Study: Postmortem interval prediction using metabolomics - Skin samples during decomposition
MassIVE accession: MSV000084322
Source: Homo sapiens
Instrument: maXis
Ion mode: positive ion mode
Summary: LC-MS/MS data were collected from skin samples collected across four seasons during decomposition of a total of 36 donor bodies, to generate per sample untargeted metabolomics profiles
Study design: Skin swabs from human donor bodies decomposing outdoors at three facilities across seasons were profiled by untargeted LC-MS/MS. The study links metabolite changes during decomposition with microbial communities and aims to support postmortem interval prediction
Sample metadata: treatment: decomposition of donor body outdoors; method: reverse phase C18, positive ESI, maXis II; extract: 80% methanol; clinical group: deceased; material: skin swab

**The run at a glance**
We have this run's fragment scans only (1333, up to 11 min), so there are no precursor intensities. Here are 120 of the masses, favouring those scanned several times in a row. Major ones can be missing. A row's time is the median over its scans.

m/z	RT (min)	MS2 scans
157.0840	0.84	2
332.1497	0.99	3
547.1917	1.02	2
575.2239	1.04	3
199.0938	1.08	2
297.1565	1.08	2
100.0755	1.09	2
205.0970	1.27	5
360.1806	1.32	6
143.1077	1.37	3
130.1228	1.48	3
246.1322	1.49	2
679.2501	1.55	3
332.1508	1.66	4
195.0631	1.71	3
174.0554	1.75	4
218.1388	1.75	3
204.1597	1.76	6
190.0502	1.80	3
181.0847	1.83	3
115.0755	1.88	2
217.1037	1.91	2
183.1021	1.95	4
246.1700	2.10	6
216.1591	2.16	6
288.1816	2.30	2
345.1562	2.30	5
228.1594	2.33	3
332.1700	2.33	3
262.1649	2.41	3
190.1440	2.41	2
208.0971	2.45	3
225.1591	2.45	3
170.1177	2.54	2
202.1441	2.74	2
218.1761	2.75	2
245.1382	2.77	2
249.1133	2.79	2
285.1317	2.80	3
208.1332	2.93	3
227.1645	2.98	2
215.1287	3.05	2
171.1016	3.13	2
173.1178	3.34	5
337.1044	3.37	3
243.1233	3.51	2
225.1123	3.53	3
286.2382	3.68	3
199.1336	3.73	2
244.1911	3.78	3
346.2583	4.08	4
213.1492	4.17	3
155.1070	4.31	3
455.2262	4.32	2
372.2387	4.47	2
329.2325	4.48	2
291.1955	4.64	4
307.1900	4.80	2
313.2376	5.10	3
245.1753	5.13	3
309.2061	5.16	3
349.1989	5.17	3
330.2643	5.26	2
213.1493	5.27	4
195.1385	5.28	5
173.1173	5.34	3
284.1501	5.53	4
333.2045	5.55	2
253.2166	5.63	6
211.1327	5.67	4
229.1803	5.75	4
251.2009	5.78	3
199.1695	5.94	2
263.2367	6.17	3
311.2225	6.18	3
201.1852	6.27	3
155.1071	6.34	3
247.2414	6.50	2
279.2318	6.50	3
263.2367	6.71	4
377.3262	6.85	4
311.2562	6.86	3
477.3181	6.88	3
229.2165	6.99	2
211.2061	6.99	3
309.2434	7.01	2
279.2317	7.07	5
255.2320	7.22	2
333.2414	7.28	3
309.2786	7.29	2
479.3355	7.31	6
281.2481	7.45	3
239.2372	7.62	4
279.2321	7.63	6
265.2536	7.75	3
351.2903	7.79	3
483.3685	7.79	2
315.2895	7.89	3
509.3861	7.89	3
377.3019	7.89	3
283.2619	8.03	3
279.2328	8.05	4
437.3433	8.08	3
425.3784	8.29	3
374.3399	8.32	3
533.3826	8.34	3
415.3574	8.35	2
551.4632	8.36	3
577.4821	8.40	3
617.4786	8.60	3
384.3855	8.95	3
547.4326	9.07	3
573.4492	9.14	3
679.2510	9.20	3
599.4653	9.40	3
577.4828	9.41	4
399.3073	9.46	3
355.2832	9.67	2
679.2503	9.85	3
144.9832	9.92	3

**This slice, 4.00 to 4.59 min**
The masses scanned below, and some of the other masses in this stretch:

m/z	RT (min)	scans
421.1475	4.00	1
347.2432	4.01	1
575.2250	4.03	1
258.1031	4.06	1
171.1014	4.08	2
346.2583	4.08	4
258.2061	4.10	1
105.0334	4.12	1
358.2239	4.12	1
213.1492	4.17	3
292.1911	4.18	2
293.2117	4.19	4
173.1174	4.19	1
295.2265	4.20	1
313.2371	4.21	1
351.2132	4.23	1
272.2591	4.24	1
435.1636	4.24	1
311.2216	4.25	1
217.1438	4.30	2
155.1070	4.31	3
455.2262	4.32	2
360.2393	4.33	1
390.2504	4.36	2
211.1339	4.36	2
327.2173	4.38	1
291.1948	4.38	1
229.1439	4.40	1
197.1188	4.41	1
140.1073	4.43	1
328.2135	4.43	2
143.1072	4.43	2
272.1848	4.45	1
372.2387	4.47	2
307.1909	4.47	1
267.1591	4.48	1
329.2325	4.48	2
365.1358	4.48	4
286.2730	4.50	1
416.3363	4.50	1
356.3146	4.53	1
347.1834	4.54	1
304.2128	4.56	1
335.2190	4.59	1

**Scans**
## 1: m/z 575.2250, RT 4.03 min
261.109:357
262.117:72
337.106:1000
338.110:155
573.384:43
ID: Tentative composition C31H36NaO9+.
Peaks: 261.109 C13H18NaO4+

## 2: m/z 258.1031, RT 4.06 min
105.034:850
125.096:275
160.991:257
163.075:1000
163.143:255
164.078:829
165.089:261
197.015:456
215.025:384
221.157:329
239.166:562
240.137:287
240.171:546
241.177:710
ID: Not annotated.

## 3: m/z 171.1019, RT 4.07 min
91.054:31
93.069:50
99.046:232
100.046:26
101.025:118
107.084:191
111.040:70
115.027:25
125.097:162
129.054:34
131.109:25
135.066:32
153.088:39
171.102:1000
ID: C9H15O3+; most likely C9H14O3 as [M+H]+. No structure assigned. A better scan would help confirm this.
Peaks: 171.102 precursor | 129.054 C6H9O3+ (loss of C3H6) | 125.097 C8H13O+ (loss of CH2O2) | 101.025 C4H5O3+ (loss of C5H10) | 99.046 C5H7O2+ (loss of C4H8O) | 93.069 C7H9+ (loss of C2H6O3) | 91.054 C7H7+
Ranked candidates for C9H14O3 [M+H]+: 4-methoxy-2-propyl-2,3-dihydropyran-6-one, CCCC1CC(OC)=CC(=O)O1 10% | other 90%

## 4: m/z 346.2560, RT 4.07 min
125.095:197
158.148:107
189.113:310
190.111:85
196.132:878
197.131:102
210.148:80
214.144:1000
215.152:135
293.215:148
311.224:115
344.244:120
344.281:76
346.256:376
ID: C18H36NO5+; most likely C18H35NO5 as [M+H]+. No structure assigned.
Peaks: 346.256 precursor | 311.224 C18H31O4+ (loss of H2O + NH3) | 214.144 C11H20NO3+ (loss of C7H16O2) | 189.113 C9H17O4+ (loss of C9H19NO) | 125.095 C8H13O+

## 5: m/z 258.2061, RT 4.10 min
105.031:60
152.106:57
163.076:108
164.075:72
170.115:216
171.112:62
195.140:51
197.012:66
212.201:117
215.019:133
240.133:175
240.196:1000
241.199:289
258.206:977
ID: Tentative composition C14H28NO3+.
Peaks: 258.206 precursor | 240.196 C14H26NO2+ (loss of H2O) | 212.201 C13H26NO+ (loss of CH2O2)

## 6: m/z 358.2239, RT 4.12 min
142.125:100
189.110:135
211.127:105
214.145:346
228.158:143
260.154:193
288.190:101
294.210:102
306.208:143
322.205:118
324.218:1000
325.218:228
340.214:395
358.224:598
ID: Tentative composition C18H32NO6+. A better scan would help confirm this.

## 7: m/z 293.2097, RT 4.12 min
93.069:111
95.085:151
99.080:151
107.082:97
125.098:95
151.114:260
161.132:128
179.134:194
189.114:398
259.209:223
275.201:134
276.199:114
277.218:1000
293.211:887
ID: Tentative composition C18H29O3+.

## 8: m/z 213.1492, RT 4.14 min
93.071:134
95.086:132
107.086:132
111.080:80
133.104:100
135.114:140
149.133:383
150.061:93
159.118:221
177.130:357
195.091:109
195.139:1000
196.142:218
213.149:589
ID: C12H21O3+; most likely C12H20O3 as [M+H]+. No structure assigned. A better scan would help confirm this.
Peaks: 213.149 precursor | 195.139 C12H19O2+ (loss of H2O) | 159.118 C12H15+ (loss of 3 H2O) | 149.133 C11H17+ (loss of CH2O2 + H2O) | 111.080 C7H11O+ (loss of C5H10O2) | 107.086 C8H11+ (loss of C4H10O3) | 95.086 C7H11+ (loss of C5H10O3) | 93.071 C7H9+ (loss of C5H12O3)

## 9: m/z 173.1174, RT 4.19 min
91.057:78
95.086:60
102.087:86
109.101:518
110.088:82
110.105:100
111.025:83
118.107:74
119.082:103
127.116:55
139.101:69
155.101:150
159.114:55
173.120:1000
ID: Neutral losses: CH2O2 + H2O to 109.101. By mass alone: 95.086 C7H11+.

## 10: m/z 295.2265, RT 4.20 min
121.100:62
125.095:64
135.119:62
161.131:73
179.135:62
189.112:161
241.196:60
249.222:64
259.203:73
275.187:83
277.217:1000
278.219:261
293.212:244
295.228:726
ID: Ion formula C18H31O3+; adduct and structure open. Likely class: Fatty Acyls.
Peaks: 295.228 precursor | 277.217 C18H29O2+ (loss of H2O) | 249.222 C17H29O+ (loss of CH2O2) | 241.196 C18H25+ (loss of 3 H2O) | 161.131 C12H17+ (loss of C6H14O3) | 125.095 C8H13O+ (loss of C10H18O2) | 121.100 C9H13+ (loss of C9H18O3)

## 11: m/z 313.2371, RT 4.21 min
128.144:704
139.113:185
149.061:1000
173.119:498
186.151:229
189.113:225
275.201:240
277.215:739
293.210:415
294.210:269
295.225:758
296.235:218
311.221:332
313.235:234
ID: Ion formula C18H33O4+; adduct and structure open.
Peaks: 313.235 precursor | 295.225 C18H31O3+ (loss of H2O) | 277.215 C18H29O2+ (loss of 2 H2O) | 189.113 C9H17O4+ (loss of C9H16) | 173.119 C9H17O3+ (loss of C9H16O) | 149.061 C9H9O2+ | 139.113 C9H15O+ (loss of C9H18O3)

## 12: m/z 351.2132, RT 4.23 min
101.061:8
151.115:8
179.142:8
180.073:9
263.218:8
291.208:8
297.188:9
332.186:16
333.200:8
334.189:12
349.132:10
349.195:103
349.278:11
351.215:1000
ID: Tentative composition C20H31O5+. A better scan would help confirm this.

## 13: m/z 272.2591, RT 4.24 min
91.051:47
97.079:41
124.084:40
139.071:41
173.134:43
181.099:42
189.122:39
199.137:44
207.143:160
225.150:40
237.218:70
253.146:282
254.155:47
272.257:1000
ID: Tentative composition C16H34NO2+. A better scan would help confirm this.

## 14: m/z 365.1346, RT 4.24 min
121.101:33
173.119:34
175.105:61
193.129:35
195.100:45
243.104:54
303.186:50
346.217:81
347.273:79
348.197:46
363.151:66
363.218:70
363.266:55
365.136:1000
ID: Tentative composition C20H22NaO5+. Another ion of the same compound would help confirm this.

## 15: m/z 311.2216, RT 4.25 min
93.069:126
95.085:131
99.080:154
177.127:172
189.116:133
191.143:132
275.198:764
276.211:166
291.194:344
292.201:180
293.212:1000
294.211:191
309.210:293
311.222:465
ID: Ion formula C18H31O4+; adduct and structure open.
Peaks: 311.222 precursor | 293.212 C18H29O3+ (loss of H2O) | 275.198 C18H27O2+ (loss of 2 H2O) | 191.143 C13H19O+ (loss of C5H12O3) | 177.127 C12H17O+ (loss of C6H14O3) | 99.080 C6H11O+ | 95.085 C7H11+ | 93.069 C7H9+

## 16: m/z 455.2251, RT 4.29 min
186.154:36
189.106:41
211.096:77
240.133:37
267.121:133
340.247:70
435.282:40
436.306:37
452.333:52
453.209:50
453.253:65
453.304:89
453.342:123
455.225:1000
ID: Tentative composition C21H36NaO9+. Another ion of the same compound would help confirm this.

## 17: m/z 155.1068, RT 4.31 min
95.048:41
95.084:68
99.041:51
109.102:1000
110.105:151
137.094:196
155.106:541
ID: C9H15O2+; most likely C9H14O2 as [M+H]+. No structure assigned.
Peaks: 155.106 precursor | 109.102 C8H13+ (loss of CH2O2) | 95.084 C7H11+ (loss of C2H4O2) | 95.048 C6H7O+ (loss of C3H8O)
Ranked candidates for C9H14O2 [M+H]+: 2-nonen-4-olide, CCCCCC1C=CC(=O)O1 43% | 2-butan-2-yl-2,3-dihydropyran-6-one, CCC(C)C1CC=CC(=O)O1 5% | 2-butyl-3-methyl-2H-furan-5-one, CCCCC1OC(=O)C=C1C 3% | other 49%

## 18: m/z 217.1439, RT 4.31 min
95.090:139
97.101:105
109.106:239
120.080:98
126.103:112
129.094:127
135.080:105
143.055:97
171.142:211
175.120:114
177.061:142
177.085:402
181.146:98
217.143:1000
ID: By mass alone: 97.101 C7H13+.

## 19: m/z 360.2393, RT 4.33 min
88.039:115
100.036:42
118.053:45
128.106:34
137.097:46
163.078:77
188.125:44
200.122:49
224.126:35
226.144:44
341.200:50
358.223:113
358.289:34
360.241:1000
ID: By mass alone: 88.039 C3H6NO2+.

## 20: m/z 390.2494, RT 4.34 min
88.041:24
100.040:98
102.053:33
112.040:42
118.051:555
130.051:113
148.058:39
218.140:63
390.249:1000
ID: Tentative composition C19H36NO7+.
Peaks: 390.249 precursor | 218.140 C10H20NO4+ (loss of C9H16O3) | 130.051 C5H8NO3+ | 118.051 C4H8NO3+ | 112.040 C5H6NO2+ | 100.040 C4H6NO2+ | 88.041 C3H6NO2+

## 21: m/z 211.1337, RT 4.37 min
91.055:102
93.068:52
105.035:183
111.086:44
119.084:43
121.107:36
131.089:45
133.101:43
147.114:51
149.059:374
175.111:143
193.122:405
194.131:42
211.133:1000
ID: Ion formula C12H19O3+; adduct and structure open.
Peaks: 211.133 precursor | 193.122 C12H17O2+ (loss of H2O) | 175.111 C12H15O+ (loss of 2 H2O) | 149.059 C9H9O2+ | 133.101 C10H13+ (loss of C2H6O3) | 105.035 C7H5O+ | 93.068 C7H9+ (loss of C5H10O3) | 91.055 C7H7+ (loss of C5H12O3)

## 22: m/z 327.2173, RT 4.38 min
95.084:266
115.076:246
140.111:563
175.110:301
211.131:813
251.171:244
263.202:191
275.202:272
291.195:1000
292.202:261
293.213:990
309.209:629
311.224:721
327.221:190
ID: Tentative composition C18H31O5+.
Peaks: 309.209 C18H29O4+ (loss of H2O) | 291.195 C18H27O3+ (loss of 2 H2O) | 263.202 C17H27O2+ (loss of CH2O2 + H2O) | 211.131 C12H19O3+ (loss of C6H12O2) | 175.110 C12H15O+ | 115.076 C6H11O2+

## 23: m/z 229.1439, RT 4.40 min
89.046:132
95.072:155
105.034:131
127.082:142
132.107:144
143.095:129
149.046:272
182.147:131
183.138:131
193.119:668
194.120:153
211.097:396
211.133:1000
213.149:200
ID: Tentative composition C12H21O4+.

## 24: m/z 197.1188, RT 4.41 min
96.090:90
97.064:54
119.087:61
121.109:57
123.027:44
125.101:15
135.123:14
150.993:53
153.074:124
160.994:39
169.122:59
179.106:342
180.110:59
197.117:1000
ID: Ion formula C11H17O3+; adduct and structure open. A better scan would help confirm this.

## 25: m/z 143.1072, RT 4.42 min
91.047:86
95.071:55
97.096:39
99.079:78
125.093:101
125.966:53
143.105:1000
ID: Tentative composition C8H15O2+.

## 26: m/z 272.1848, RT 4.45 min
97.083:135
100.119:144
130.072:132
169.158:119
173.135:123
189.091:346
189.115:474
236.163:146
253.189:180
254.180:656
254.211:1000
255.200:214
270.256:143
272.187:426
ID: Tentative composition C14H26NO4+. A better scan would help confirm this. Much of the strong signal is not assigned to this ion.

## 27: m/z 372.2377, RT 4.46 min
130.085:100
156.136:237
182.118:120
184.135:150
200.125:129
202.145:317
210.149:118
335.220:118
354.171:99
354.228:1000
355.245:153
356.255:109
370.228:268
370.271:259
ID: Neutral losses: H2O to 354.228.

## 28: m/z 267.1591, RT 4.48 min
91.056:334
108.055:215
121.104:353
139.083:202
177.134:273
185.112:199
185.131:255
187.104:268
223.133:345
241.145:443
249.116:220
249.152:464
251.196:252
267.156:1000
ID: Tentative composition C15H23O4+.

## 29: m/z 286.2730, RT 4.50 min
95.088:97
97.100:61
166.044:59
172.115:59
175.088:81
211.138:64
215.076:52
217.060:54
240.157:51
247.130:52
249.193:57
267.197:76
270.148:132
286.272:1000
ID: Tentative composition C17H36NO2+.

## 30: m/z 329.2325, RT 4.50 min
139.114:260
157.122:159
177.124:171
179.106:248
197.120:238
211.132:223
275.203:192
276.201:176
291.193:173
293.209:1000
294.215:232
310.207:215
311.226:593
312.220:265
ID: Tentative composition C18H33O5+.

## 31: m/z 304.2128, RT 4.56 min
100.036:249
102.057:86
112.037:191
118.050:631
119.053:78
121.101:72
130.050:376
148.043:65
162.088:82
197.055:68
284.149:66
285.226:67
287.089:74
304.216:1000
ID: By mass alone: 118.050 C4H8NO3+, 102.057 C4H8NO2+.

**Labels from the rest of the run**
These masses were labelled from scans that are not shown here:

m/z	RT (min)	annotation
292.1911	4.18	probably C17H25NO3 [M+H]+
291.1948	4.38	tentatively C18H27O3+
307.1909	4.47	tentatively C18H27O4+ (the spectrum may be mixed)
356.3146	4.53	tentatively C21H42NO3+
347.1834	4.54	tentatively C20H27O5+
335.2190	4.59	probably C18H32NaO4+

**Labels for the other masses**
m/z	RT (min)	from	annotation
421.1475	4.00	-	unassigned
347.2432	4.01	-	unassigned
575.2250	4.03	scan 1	tentatively C31H36NaO9+
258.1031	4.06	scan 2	unassigned
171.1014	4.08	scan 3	probably C9H14O3 [M+H]+
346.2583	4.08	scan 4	probably C18H35NO5 [M+H]+
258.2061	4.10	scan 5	tentatively C14H28NO3+
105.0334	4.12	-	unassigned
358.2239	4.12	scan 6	tentatively C18H32NO6+
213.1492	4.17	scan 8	probably C12H20O3 [M+H]+
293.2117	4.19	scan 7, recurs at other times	tentatively C18H29O3+ (perhaps background, or a peak's tail)
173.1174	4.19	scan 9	unassigned
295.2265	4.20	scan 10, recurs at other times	C18H31O3+ (perhaps background, or a peak's tail)
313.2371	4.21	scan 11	C18H33O4+
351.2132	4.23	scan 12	tentatively C20H31O5+
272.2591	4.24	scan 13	tentatively C16H34NO2+
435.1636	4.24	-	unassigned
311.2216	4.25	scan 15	C18H31O4+
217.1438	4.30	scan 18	unassigned
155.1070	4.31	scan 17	probably C9H14O2 [M+H]+
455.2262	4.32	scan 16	tentatively C21H36NaO9+
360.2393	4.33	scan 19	unassigned
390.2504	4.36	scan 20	tentatively C19H36NO7+
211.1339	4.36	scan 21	C12H19O3+
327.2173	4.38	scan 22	tentatively C18H31O5+
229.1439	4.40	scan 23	tentatively C12H21O4+
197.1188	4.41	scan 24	probably C11H17O3+
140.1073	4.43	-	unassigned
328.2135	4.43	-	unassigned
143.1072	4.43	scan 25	tentatively C8H15O2+
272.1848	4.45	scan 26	tentatively C14H26NO4+ (the spectrum may be mixed)
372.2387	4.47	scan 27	unassigned
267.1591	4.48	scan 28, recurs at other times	tentatively C15H23O4+ (perhaps background, or a peak's tail)
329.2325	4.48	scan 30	tentatively C18H33O5+
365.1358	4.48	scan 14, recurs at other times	tentatively C20H22NaO5+ (perhaps background, or a peak's tail)
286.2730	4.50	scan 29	tentatively C17H36NO2+
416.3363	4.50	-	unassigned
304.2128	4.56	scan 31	unassigned